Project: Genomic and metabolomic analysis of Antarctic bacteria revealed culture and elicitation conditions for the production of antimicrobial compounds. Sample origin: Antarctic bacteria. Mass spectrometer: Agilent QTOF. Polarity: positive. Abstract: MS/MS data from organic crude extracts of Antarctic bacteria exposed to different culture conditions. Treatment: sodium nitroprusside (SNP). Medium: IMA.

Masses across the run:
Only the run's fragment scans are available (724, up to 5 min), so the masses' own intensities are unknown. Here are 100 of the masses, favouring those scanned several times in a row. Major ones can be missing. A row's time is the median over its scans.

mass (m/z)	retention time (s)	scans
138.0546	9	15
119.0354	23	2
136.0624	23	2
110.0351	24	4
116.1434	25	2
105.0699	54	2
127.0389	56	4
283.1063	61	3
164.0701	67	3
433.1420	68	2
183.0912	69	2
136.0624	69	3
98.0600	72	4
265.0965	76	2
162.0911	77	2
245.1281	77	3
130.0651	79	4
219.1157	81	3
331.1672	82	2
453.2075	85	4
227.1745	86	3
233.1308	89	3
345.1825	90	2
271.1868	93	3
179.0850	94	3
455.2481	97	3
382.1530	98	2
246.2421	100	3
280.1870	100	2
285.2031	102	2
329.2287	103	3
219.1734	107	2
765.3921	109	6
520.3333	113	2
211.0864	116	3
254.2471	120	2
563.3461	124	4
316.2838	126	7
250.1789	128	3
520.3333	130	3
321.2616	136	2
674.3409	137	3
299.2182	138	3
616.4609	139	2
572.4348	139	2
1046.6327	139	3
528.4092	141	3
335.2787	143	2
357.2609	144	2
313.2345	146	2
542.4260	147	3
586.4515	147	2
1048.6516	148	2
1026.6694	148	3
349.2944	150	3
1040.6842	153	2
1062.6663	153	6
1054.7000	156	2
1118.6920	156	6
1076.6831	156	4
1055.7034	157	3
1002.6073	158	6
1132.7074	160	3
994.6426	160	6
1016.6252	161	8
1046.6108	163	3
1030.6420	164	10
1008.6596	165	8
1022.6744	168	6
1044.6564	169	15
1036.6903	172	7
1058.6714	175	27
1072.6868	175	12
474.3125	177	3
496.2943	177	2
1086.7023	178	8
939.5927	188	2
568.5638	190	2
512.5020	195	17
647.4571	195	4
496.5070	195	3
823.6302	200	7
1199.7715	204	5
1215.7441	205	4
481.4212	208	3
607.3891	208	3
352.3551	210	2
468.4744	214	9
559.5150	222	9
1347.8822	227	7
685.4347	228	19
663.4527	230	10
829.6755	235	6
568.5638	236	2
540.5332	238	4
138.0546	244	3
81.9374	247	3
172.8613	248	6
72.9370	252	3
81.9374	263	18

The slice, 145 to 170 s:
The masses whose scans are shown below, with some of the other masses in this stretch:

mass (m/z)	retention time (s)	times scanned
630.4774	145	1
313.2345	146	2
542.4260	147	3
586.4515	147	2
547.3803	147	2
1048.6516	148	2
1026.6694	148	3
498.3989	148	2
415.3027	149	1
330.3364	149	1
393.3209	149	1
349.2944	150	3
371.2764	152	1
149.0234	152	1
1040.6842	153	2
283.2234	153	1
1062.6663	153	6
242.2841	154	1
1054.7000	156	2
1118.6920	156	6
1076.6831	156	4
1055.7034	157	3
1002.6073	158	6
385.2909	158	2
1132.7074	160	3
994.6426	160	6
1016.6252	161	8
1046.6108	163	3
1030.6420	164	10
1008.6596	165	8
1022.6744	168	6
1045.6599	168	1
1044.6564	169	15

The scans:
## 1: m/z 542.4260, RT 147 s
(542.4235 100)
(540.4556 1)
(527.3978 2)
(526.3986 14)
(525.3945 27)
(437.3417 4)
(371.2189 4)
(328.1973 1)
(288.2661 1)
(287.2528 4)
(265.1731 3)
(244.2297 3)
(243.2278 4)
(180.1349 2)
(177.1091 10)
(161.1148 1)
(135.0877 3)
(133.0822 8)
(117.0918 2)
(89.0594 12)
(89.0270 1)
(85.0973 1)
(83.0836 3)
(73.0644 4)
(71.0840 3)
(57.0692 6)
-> Ion formula C27H60NO9+; adduct and structure open. Likely class: Organooxygen compounds.
Peak formulas, by exact mass: 542.4235 precursor; 526.3986 C26H56NO9+ loss of CH4; 525.3945 C27H57O9+ loss of NH3; 437.3417 C23H49O7+; 328.1973 C13H30NO8+; 117.0918 C6H13O2+; 89.0594 C4H9O2+; 83.0836 C6H11+; 73.0644 C4H9O+; 71.0840 C5H11+; 57.0692 C4H9+

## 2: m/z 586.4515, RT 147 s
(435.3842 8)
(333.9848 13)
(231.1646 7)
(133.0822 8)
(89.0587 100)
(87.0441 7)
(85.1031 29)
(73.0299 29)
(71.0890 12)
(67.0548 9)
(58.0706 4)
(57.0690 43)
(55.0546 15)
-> C29H64NO10+; most likely C29H60O10 as [M+NH4]+. No structure assigned. Likely class: Organooxygen compounds.
Structure candidates for C29H60O10 [M+NH4]+, most likely first: 0.52 CCCCCCCCCCCOCCOCCOCCOCCOCCOCCOCCOCCOCCO; 0.48 not listed
Peak formulas, by exact mass: 435.3842 C28H51O3+; 89.0587 C4H9O2+; 87.0441 C4H7O2+; 67.0548 C5H7+; 57.0690 C4H9+; 55.0546 C4H7+

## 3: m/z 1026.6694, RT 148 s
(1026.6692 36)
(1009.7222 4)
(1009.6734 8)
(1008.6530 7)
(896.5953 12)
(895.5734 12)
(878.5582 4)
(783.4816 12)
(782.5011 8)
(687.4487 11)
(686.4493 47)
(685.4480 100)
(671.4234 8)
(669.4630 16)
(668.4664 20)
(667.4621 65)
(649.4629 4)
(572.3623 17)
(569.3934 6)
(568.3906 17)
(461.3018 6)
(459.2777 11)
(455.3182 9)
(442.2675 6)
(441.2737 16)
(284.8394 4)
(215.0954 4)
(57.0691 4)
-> Tentatively CC(C)CCCCCCCC(O)CC(=O)NC(CCC(=O)O)C(=O)NC(CC(C)C)C(=O)NC(CC(C)C)C(=O)NC(C(=O)NC(CC(=O)O)C(=O)NC(CC(C)C)C(=O)NC(CC(C)C)C(=O)O)C(C)C or a related isomer (C51H91N7O14, [M+H]+). Likely class: Carboxylic acids and derivatives. A better scan would help confirm this.
Structure candidates for C51H91N7O14 [M+H]+, most likely first: 0.28 CC(C)CCCCCCCC(O)CC(=O)NC(CCC(=O)O)C(=O)NC(CC(C)C)C(=O)NC(CC(C)C)C(=O)NC(C(=O)NC(CC(=O)O)C(=O)NC(CC(C)C)C(=O)NC(CC(C)C)C(=O)O)C(C)C; 0.72 not listed
Peak formulas, by exact mass: 1026.6692 precursor; 1008.6530 C51H90N7O13+ loss of H2O; 57.0691 C4H9+

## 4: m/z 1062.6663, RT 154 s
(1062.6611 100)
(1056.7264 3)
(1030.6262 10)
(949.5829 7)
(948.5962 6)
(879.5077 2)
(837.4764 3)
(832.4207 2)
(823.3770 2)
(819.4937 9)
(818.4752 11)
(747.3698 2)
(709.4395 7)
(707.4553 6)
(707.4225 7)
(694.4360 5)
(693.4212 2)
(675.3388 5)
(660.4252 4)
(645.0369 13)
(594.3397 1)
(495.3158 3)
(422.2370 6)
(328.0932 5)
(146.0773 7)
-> Best ion formula, uncertain: C52H93N7NaO14+. Another ion of the same compound would help confirm this.

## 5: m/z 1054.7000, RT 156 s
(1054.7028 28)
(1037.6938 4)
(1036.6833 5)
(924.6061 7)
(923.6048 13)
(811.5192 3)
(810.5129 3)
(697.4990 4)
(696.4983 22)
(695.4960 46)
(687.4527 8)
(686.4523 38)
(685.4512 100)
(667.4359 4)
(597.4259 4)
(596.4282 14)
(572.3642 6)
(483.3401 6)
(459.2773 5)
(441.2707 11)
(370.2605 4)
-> C53H96N7O14+; most likely C53H95N7O14 as [M+H]+. No structure assigned.
Structure candidates for C53H95N7O14 [M+H]+, most likely first: 0.17 Gageostatin B, CCC(C)CC(C)CCCCCC(O)CC(=O)NC(CCC(=O)O)C(=O)NC(CC(C)C)C(=O)NC(CC(C)C)C(=O)NC(C(=O)NC(CC(=O)O)C(=O)NC(CC(C)C)C(=O)NC(CC(C)C)C(=O)O)C(C)C; 0.10 CCC(C)CCCCCCCCC(O)CC(=O)NC(CCC(=O)O)C(=O)NC(CC(C)C)C(=O)NC(CC(C)C)C(=O)NC(C(=O)NC(CC(=O)O)C(=O)NC(CC(C)C)C(=O)NC(CC(C)C)C(=O)O)C(C)C; 0.04 CC(C)CCCCCCCCCC(O)CC(=O)NC(CCC(=O)O)C(=O)NC(CC(C)C)C(=O)NC(CC(C)C)C(=O)NC(C(=O)NC(CC(=O)O)C(=O)NC(CC(C)C)C(=O)NC(CC(C)C)C(=O)O)C(C)C; 0.69 not listed
Peak formulas, by exact mass: 1054.7028 precursor; 1036.6833 C53H94N7O13+ loss of H2O

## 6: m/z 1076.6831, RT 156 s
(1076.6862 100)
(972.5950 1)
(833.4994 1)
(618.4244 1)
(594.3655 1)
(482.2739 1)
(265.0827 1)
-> Appears at about the same time as scan 5, and together they fit one molecule, C53H95N7O14, as [M+H]+ there and [M+Na]+ here. Tentatively CC(C)CCCCCCCCCC(O)CC(=O)NC(CCC(=O)O)C(=O)NC(CC(C)C)C(=O)NC(CC(C)C)C(=O)NC(C(=O)NC(CC(=O)O)C(=O)NC(CC(C)C)C(=O)NC(CC(C)C)C(=O)O)C(C)C or a related isomer (C53H95N7O14, [M+Na]+). Another ion of the same compound would help confirm this.

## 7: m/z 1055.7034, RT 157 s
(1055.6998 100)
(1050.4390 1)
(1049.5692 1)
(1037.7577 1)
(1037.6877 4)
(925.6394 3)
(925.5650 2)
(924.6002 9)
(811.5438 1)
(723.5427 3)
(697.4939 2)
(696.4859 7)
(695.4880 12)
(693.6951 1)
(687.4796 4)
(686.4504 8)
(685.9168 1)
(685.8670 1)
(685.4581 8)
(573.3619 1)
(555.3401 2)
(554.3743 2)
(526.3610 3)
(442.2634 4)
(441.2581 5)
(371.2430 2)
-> Tentatively CC(C)CCCCCCCCCC(O)CC(=O)NC(CCC(=O)O)C(=O)NC(CC(C)C)C(=O)NC(CC(C)C)C(=O)NC(C(=O)NC(CC(=O)O)C(=O)NC(CC(C)C)C(=O)NC(CC(C)C)C(=O)O)C(C)C or a related isomer (C53H95N7O14, [M+H]+). The selected precursor is its M+1 isotope peak.

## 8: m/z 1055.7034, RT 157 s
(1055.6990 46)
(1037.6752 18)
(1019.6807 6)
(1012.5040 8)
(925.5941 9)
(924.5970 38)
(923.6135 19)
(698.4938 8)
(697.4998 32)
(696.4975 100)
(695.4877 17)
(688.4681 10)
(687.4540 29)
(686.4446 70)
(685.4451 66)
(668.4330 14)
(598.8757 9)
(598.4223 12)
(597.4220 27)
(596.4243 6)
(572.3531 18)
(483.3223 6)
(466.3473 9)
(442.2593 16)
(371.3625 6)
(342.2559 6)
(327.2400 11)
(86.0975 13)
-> Tentatively CC(C)CCCCCCCCCC(O)CC(=O)NC(CCC(=O)O)C(=O)NC(CC(C)C)C(=O)NC(CC(C)C)C(=O)NC(C(=O)NC(CC(=O)O)C(=O)NC(CC(C)C)C(=O)NC(CC(C)C)C(=O)O)C(C)C or a related isomer (C53H95N7O14, [M+H]+). The selected precursor is its M+1 isotope peak.

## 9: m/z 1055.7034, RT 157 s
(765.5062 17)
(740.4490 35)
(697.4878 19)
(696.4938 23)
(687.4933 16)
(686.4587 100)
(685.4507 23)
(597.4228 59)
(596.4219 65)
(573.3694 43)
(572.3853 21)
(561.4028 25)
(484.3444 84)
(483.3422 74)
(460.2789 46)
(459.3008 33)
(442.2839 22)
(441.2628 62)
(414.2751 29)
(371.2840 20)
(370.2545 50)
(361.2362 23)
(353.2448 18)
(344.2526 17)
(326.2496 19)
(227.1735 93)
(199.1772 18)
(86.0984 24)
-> Tentatively CC(C)CCCCCCCCCC(O)CC(=O)NC(CCC(=O)O)C(=O)NC(CC(C)C)C(=O)NC(CC(C)C)C(=O)NC(C(=O)NC(CC(=O)O)C(=O)NC(CC(C)C)C(=O)NC(CC(C)C)C(=O)O)C(C)C or a related isomer (C53H95N7O14, [M+H]+). The selected precursor is its M+1 isotope peak.

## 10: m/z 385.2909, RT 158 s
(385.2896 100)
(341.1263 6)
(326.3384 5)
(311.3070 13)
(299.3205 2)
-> Ion formula C20H42NaO5+; adduct and structure open. Another ion of the same compound would help confirm this.

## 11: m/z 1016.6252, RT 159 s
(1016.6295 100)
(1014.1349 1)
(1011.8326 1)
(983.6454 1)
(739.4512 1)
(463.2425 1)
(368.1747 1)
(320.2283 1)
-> C50H87N7NaO13+; most likely C50H87N7O13 as [M+Na]+. No structure assigned. A better scan would help confirm this.
Structure candidates for C50H87N7O13 [M+Na]+, most likely first: 0.33 Lipopeptide NO, CC(C)CCCCCCC1CC(=O)NC(CCC(=O)O)C(=O)NC(CC(C)C)C(=O)NC(CC(C)C)C(=O)NC(C(C)C)C(=O)NC(CC(=O)O)C(=O)NC(CC(C)C)C(=O)NC(CC(C)C)C(=O)O1; 0.13 CCCCCCCCCC1CC(=O)NC(CCC(=O)O)C(=O)NC(CC(C)C)C(=O)NC(CC(C)C)C(=O)NC(C(C)C)C(=O)NC(CC(=O)O)C(=O)NC(CC(C)C)C(=O)NC(CC(C)C)C(=O)O1; 0.54 not listed

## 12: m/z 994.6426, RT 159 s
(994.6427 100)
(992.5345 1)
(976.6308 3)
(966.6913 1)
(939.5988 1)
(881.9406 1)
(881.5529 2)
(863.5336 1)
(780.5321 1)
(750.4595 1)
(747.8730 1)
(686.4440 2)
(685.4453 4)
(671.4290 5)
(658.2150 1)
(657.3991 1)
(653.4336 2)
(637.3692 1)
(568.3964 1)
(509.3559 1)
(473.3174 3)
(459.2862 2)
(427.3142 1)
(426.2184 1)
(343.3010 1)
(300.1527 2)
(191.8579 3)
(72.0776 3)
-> Appears at about the same time as scan 11, and together they fit one molecule, C50H87N7O13, as [M+Na]+ there and [M+H]+ here. The ion is then C50H88N7O13+.
Structure candidates for C50H87N7O13 [M+H]+, most likely first: 0.13 CCCCCCCCCC1CC(=O)NC(CCC(=O)O)C(=O)NC(CC(C)C)C(=O)NC(CC(C)C)C(=O)NC(C(C)C)C(=O)NC(CC(=O)O)C(=O)NC(CC(C)C)C(=O)NC(CC(C)C)C(=O)O1; 0.08 Lipopeptide NO, CC(C)CCCCCCC1CC(=O)NC(CCC(=O)O)C(=O)NC(CC(C)C)C(=O)NC(CC(C)C)C(=O)NC(C(C)C)C(=O)NC(CC(=O)O)C(=O)NC(CC(C)C)C(=O)NC(CC(C)C)C(=O)O1; 0.79 not listed
Peak formulas, by exact mass: 994.6427 precursor; 976.6308 C50H86N7O12+ loss of H2O; 939.5988 C47H83N6O13+ loss of C3H5N; 343.3010 C24H39O+

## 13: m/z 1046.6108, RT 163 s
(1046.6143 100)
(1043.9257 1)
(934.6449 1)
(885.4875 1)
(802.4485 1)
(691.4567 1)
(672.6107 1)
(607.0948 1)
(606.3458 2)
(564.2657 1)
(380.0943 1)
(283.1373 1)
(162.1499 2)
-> Tentatively CCC(C)CCCCCCC1CC(=O)NC(CCC(=O)O)C(=O)NC(CC(C)C)C(=O)NC(CC(C)C)C(=O)NC(C(C)C)C(=O)NC(CC(=O)O)C(=O)NC(CC(C)C)C(=O)NC(CC(C)C)C(=O)O1 or a related isomer (C51H89N7O13, [M+K]+). Another ion of the same compound would help confirm this.
Peak formulas, by exact mass: 1046.6143 precursor; 162.1499 C8H20NO2+

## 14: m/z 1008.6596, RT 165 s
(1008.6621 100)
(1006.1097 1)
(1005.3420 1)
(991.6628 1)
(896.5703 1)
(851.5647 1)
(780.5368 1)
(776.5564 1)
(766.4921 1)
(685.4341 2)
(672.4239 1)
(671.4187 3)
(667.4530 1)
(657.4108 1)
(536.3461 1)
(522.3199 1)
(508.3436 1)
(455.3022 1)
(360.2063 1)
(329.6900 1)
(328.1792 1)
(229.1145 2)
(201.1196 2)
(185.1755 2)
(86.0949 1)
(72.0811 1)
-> Elutes with scan 13, and the two masses fit one molecule, C51H89N7O13, as [M+K]+ there and [M+H]+ here. That would make the ion C51H90N7O13+.
Structure candidates for C51H89N7O13 [M+H]+, most likely first: 0.15 Surfactin A, CC(C)CCCCCCCC1CC(=O)NC(CCC(=O)O)C(=O)NC(CC(C)C)C(=O)NC(CC(C)C)C(=O)NC(C(C)C)C(=O)NC(CC(=O)O)C(=O)NC(CC(C)C)C(=O)NC(CC(C)C)C(=O)O1; 0.06 CCC(C)CCCCCCC1CC(=O)NC(CCC(=O)O)C(=O)NC(CC(C)C)C(=O)NC(CC(C)C)C(=O)NC(C(C)C)C(=O)NC(CC(=O)O)C(=O)NC(CC(C)C)C(=O)NC(CC(C)C)C(=O)O1; 0.79 not listed
Peak formulas, by exact mass: 1008.6621 precursor; 229.1145 C5H17N4O6+; 185.1755 C9H21N4+; 86.0949 C5H12N+; 72.0811 C4H10N+

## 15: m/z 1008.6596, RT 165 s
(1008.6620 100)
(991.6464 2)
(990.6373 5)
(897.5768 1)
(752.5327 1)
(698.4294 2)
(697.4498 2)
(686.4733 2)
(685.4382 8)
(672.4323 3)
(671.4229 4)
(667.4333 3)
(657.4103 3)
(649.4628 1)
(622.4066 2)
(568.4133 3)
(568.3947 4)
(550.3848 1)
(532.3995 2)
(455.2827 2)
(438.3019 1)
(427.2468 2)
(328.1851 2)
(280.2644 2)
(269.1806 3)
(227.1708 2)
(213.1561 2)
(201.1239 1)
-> Appears at about the same time as scan 13, and together they fit one molecule, C51H89N7O13, as [M+K]+ there and [M+H]+ here. So this ion is probably C51H90N7O13+.
Structure candidates for C51H89N7O13 [M+H]+, most likely first: 0.22 Surfactin A, CC(C)CCCCCCCC1CC(=O)NC(CCC(=O)O)C(=O)NC(CC(C)C)C(=O)NC(CC(C)C)C(=O)NC(C(C)C)C(=O)NC(CC(=O)O)C(=O)NC(CC(C)C)C(=O)NC(CC(C)C)C(=O)O1; 0.03 CCC(C)CCCCCCC1CC(=O)NC(CCC(=O)O)C(=O)NC(CC(C)C)C(=O)NC(CC(C)C)C(=O)NC(C(C)C)C(=O)NC(CC(=O)O)C(=O)NC(CC(C)C)C(=O)NC(CC(C)C)C(=O)O1; 0.75 not listed
Peak formulas, by exact mass: 1008.6620 precursor; 990.6373 C51H88N7O12+ loss of H2O; 897.5768 C46H81N4O13+; 280.2644 C18H34NO+; 269.1806 C9H25N4O5+; 201.1239 C9H17N2O3+

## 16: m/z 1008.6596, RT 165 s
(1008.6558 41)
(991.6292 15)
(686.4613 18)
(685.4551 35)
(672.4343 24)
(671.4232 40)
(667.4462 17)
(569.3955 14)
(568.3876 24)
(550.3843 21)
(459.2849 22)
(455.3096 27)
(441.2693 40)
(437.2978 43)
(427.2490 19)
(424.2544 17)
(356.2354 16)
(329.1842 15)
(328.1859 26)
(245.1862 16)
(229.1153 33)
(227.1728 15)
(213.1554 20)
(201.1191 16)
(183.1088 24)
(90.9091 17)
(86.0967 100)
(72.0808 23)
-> Appears at about the same time as scan 13, and the two masses fit one molecule, C51H89N7O13, as [M+K]+ there and [M+H]+ here. Tentatively CCC(C)CCCCCCC1CC(=O)NC(CCC(=O)O)C(=O)NC(CC(C)C)C(=O)NC(CC(C)C)C(=O)NC(C(C)C)C(=O)NC(CC(=O)O)C(=O)NC(CC(C)C)C(=O)NC(CC(C)C)C(=O)O1 or a related isomer (C51H89N7O13, [M+H]+). Likely class: Peptidomimetics.
Peak formulas, by exact mass: 1008.6558 precursor; 991.6292 C51H87N6O13+ loss of NH3; 245.1862 C12H25N2O3+; 183.1088 C4H15N4O4+; 86.0967 C5H12N+; 72.0808 C4H10N+

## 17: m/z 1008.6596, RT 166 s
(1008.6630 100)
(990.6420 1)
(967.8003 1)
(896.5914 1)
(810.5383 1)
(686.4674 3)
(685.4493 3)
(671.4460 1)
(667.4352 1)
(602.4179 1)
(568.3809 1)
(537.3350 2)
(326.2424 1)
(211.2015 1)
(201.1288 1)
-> Comes out with scan 13, and together they fit one molecule, C51H89N7O13, as [M+K]+ there and [M+H]+ here. So this ion is probably C51H90N7O13+.
Structure candidates for C51H89N7O13 [M+H]+, most likely first: 0.27 Surfactin A, CC(C)CCCCCCCC1CC(=O)NC(CCC(=O)O)C(=O)NC(CC(C)C)C(=O)NC(CC(C)C)C(=O)NC(C(C)C)C(=O)NC(CC(=O)O)C(=O)NC(CC(C)C)C(=O)NC(CC(C)C)C(=O)O1; 0.06 CCC(C)CCCCCCC1CC(=O)NC(CCC(=O)O)C(=O)NC(CC(C)C)C(=O)NC(CC(C)C)C(=O)NC(C(C)C)C(=O)NC(CC(=O)O)C(=O)NC(CC(C)C)C(=O)NC(CC(C)C)C(=O)O1; 0.67 not listed
Peak formulas, by exact mass: 1008.6630 precursor; 990.6420 C51H88N7O12+ loss of H2O; 326.2424 C17H32N3O3+; 201.1288 C14H17O+

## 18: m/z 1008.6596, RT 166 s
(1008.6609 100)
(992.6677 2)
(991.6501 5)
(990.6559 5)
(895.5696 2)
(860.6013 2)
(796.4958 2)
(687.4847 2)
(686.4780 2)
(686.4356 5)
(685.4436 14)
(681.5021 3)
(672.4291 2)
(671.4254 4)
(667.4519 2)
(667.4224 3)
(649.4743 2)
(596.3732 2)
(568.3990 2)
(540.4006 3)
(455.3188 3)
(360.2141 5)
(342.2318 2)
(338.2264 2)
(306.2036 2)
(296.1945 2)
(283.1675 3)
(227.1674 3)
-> Elutes with scan 13, and the two masses fit one molecule, C51H89N7O13, as [M+K]+ there and [M+H]+ here. The ion is then C51H90N7O13+.
Structure candidates for C51H89N7O13 [M+H]+, most likely first: 0.07 Surfactin A, CC(C)CCCCCCCC1CC(=O)NC(CCC(=O)O)C(=O)NC(CC(C)C)C(=O)NC(CC(C)C)C(=O)NC(C(C)C)C(=O)NC(CC(=O)O)C(=O)NC(CC(C)C)C(=O)NC(CC(C)C)C(=O)O1; 0.04 CCC(C)CCCCCCC1CC(=O)NC(CCC(=O)O)C(=O)NC(CC(C)C)C(=O)NC(CC(C)C)C(=O)NC(C(C)C)C(=O)NC(CC(=O)O)C(=O)NC(CC(C)C)C(=O)NC(CC(C)C)C(=O)O1; 0.89 not listed
Peak formulas, by exact mass: 1008.6609 precursor; 342.2318 C12H32N5O6+

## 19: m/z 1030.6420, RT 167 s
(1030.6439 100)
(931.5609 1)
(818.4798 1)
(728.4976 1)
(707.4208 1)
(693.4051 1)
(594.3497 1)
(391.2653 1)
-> Elutes with scan 13, and together they fit one molecule, C51H89N7O13, as [M+K]+ there and [M+Na]+ here. Without that clue: Tentatively Surfactin A, CC(C)CCCCCCCC1CC(=O)NC(CCC(=O)O)C(=O)NC(CC(C)C)C(=O)NC(CC(C)C)C(=O)NC(C(C)C)C(=O)NC(CC(=O)O)C(=O)NC(CC(C)C)C(=O)NC(CC(C)C)C(=O)O1 or a related isomer (C51H89N7O13, [M+Na]+).

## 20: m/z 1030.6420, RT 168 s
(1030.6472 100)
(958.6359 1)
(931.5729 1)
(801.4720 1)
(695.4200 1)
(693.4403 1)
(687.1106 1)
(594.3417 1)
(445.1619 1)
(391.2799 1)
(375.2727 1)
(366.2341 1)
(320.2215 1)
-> Elutes with scan 13, and the two masses fit one molecule, C51H89N7O13, as [M+K]+ there and [M+Na]+ here. Going by this scan only: Tentatively Surfactin A, CC(C)CCCCCCCC1CC(=O)NC(CCC(=O)O)C(=O)NC(CC(C)C)C(=O)NC(CC(C)C)C(=O)NC(C(C)C)C(=O)NC(CC(=O)O)C(=O)NC(CC(C)C)C(=O)NC(CC(C)C)C(=O)O1 or a related isomer (C51H89N7O13, [M+Na]+). A better scan would help confirm this.

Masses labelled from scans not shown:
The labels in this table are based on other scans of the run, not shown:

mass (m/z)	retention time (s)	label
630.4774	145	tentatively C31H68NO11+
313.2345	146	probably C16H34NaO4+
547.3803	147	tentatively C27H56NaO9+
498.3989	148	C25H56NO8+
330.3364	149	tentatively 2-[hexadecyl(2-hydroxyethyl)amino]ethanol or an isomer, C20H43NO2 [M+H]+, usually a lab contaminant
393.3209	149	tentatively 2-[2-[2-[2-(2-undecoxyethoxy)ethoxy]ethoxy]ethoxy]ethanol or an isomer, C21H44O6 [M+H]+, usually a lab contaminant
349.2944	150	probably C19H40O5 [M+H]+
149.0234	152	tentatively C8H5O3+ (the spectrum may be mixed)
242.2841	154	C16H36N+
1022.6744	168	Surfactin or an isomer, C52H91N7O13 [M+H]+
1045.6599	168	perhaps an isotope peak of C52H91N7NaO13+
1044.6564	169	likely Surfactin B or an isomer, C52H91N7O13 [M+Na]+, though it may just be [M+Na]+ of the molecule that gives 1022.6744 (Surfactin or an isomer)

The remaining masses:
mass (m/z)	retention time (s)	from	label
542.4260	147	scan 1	C27H60NO9+
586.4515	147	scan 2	probably C29H60O10 [M+NH4]+
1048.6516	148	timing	probably [M+Na]+ of the molecule that gives 1026.6694 (C51H91N7O14)
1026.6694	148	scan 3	tentatively CC(C)CCCCCCCC(O)CC(=O)NC(CCC(=O)O)C(=O)NC(CC(C)C)C(=O)NC(CC(C)C)C(=O)NC(C(=O)NC(CC(=O)O)C(=O)NC(CC(C)C)C(=O)NC(CC(C)C)C(=O)O)C(C)C or an isomer, C51H91N7O14 [M+H]+
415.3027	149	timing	probably [M+Na]+ of the molecule that gives 393.3209 (C21H44O6), usually a lab contaminant
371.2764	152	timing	probably [M+Na]+ of the molecule that gives 349.2944 (C19H40O5)
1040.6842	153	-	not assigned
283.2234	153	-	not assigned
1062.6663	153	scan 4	tentatively C52H93N7NaO14+
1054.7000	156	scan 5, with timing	probably [M+H]+ of the molecule that gives 1076.6831 (C53H95N7O14)
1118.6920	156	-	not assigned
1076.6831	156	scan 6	tentatively CC(C)CCCCCCCCCC(O)CC(=O)NC(CCC(=O)O)C(=O)NC(CC(C)C)C(=O)NC(CC(C)C)C(=O)NC(C(=O)NC(CC(=O)O)C(=O)NC(CC(C)C)C(=O)NC(CC(C)C)C(=O)O)C(C)C or an isomer, C53H95N7O14 [M+Na]+
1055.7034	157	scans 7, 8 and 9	perhaps an isotope peak of C53H96N7O14+
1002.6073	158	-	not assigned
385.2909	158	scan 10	probably C20H42NaO5+
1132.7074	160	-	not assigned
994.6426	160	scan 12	probably C50H87N7O13 [M+H]+
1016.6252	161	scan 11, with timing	probably [M+Na]+ of the molecule that gives 994.6426 (C50H87N7O13)
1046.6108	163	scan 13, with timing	probably [M+K]+ of the molecule that gives 1008.6596 (C51H89N7O13)
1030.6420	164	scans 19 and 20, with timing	tentatively Surfactin A or an isomer, C51H89N7O13 [M+Na]+, though it may just be [M+Na]+ of the molecule that gives 1008.6596 (C51H89N7O13)
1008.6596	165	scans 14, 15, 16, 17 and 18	tentatively CCC(C)CCCCCCC1CC(=O)NC(CCC(=O)O)C(=O)NC(CC(C)C)C(=O)NC(CC(C)C)C(=O)NC(C(C)C)C(=O)NC(CC(=O)O)C(=O)NC(CC(C)C)C(=O)NC(CC(C)C)C(=O)O1 or an isomer, C51H89N7O13 [M+H]+

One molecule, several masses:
- At 148 s, 2 masses probably come from one molecule, tentatively CC(C)CCCCCCCC(O)CC(=O)NC(CCC(=O)O)C(=O)NC(CC(C)C)C(=O)NC(CC(C)C)C(=O)NC(C(=O)NC(CC(=O)O)C(=O)NC(CC(C)C)C(=O)NC(CC(C)C)C(=O)O)C(C)C or an isomer (C51H91N7O14): 1026.6694 [M+H]+ and 1048.6516 [M+Na]+.
- At 149 s, 2 masses probably come from one molecule, tentatively 2-[2-[2-[2-(2-undecoxyethoxy)ethoxy]ethoxy]ethoxy]ethanol or an isomer (C21H44O6), usually a lab contaminant: 393.3209 [M+H]+ and 415.3027 [M+Na]+.
- At 150 s, 2 masses probably come from one molecule, C19H40O5: 349.2944 [M+H]+ and 371.2764 [M+Na]+.
- At 156 s, 2 masses probably come from one molecule, tentatively CC(C)CCCCCCCCCC(O)CC(=O)NC(CCC(=O)O)C(=O)NC(CC(C)C)C(=O)NC(CC(C)C)C(=O)NC(C(=O)NC(CC(=O)O)C(=O)NC(CC(C)C)C(=O)NC(CC(C)C)C(=O)O)C(C)C or an isomer (C53H95N7O14): 1076.6831 [M+Na]+ and 1054.7000 [M+H]+.
- At 160 s, 2 masses probably come from one molecule, C50H87N7O13: 994.6426 [M+H]+ and 1016.6252 [M+Na]+.
- At 165 s, 2 masses probably come from one molecule, tentatively CCC(C)CCCCCCC1CC(=O)NC(CCC(=O)O)C(=O)NC(CC(C)C)C(=O)NC(CC(C)C)C(=O)NC(C(C)C)C(=O)NC(CC(=O)O)C(=O)NC(CC(C)C)C(=O)NC(CC(C)C)C(=O)O1 or an isomer (C51H89N7O13): 1008.6596 [M+H]+ and 1046.6108 [M+K]+.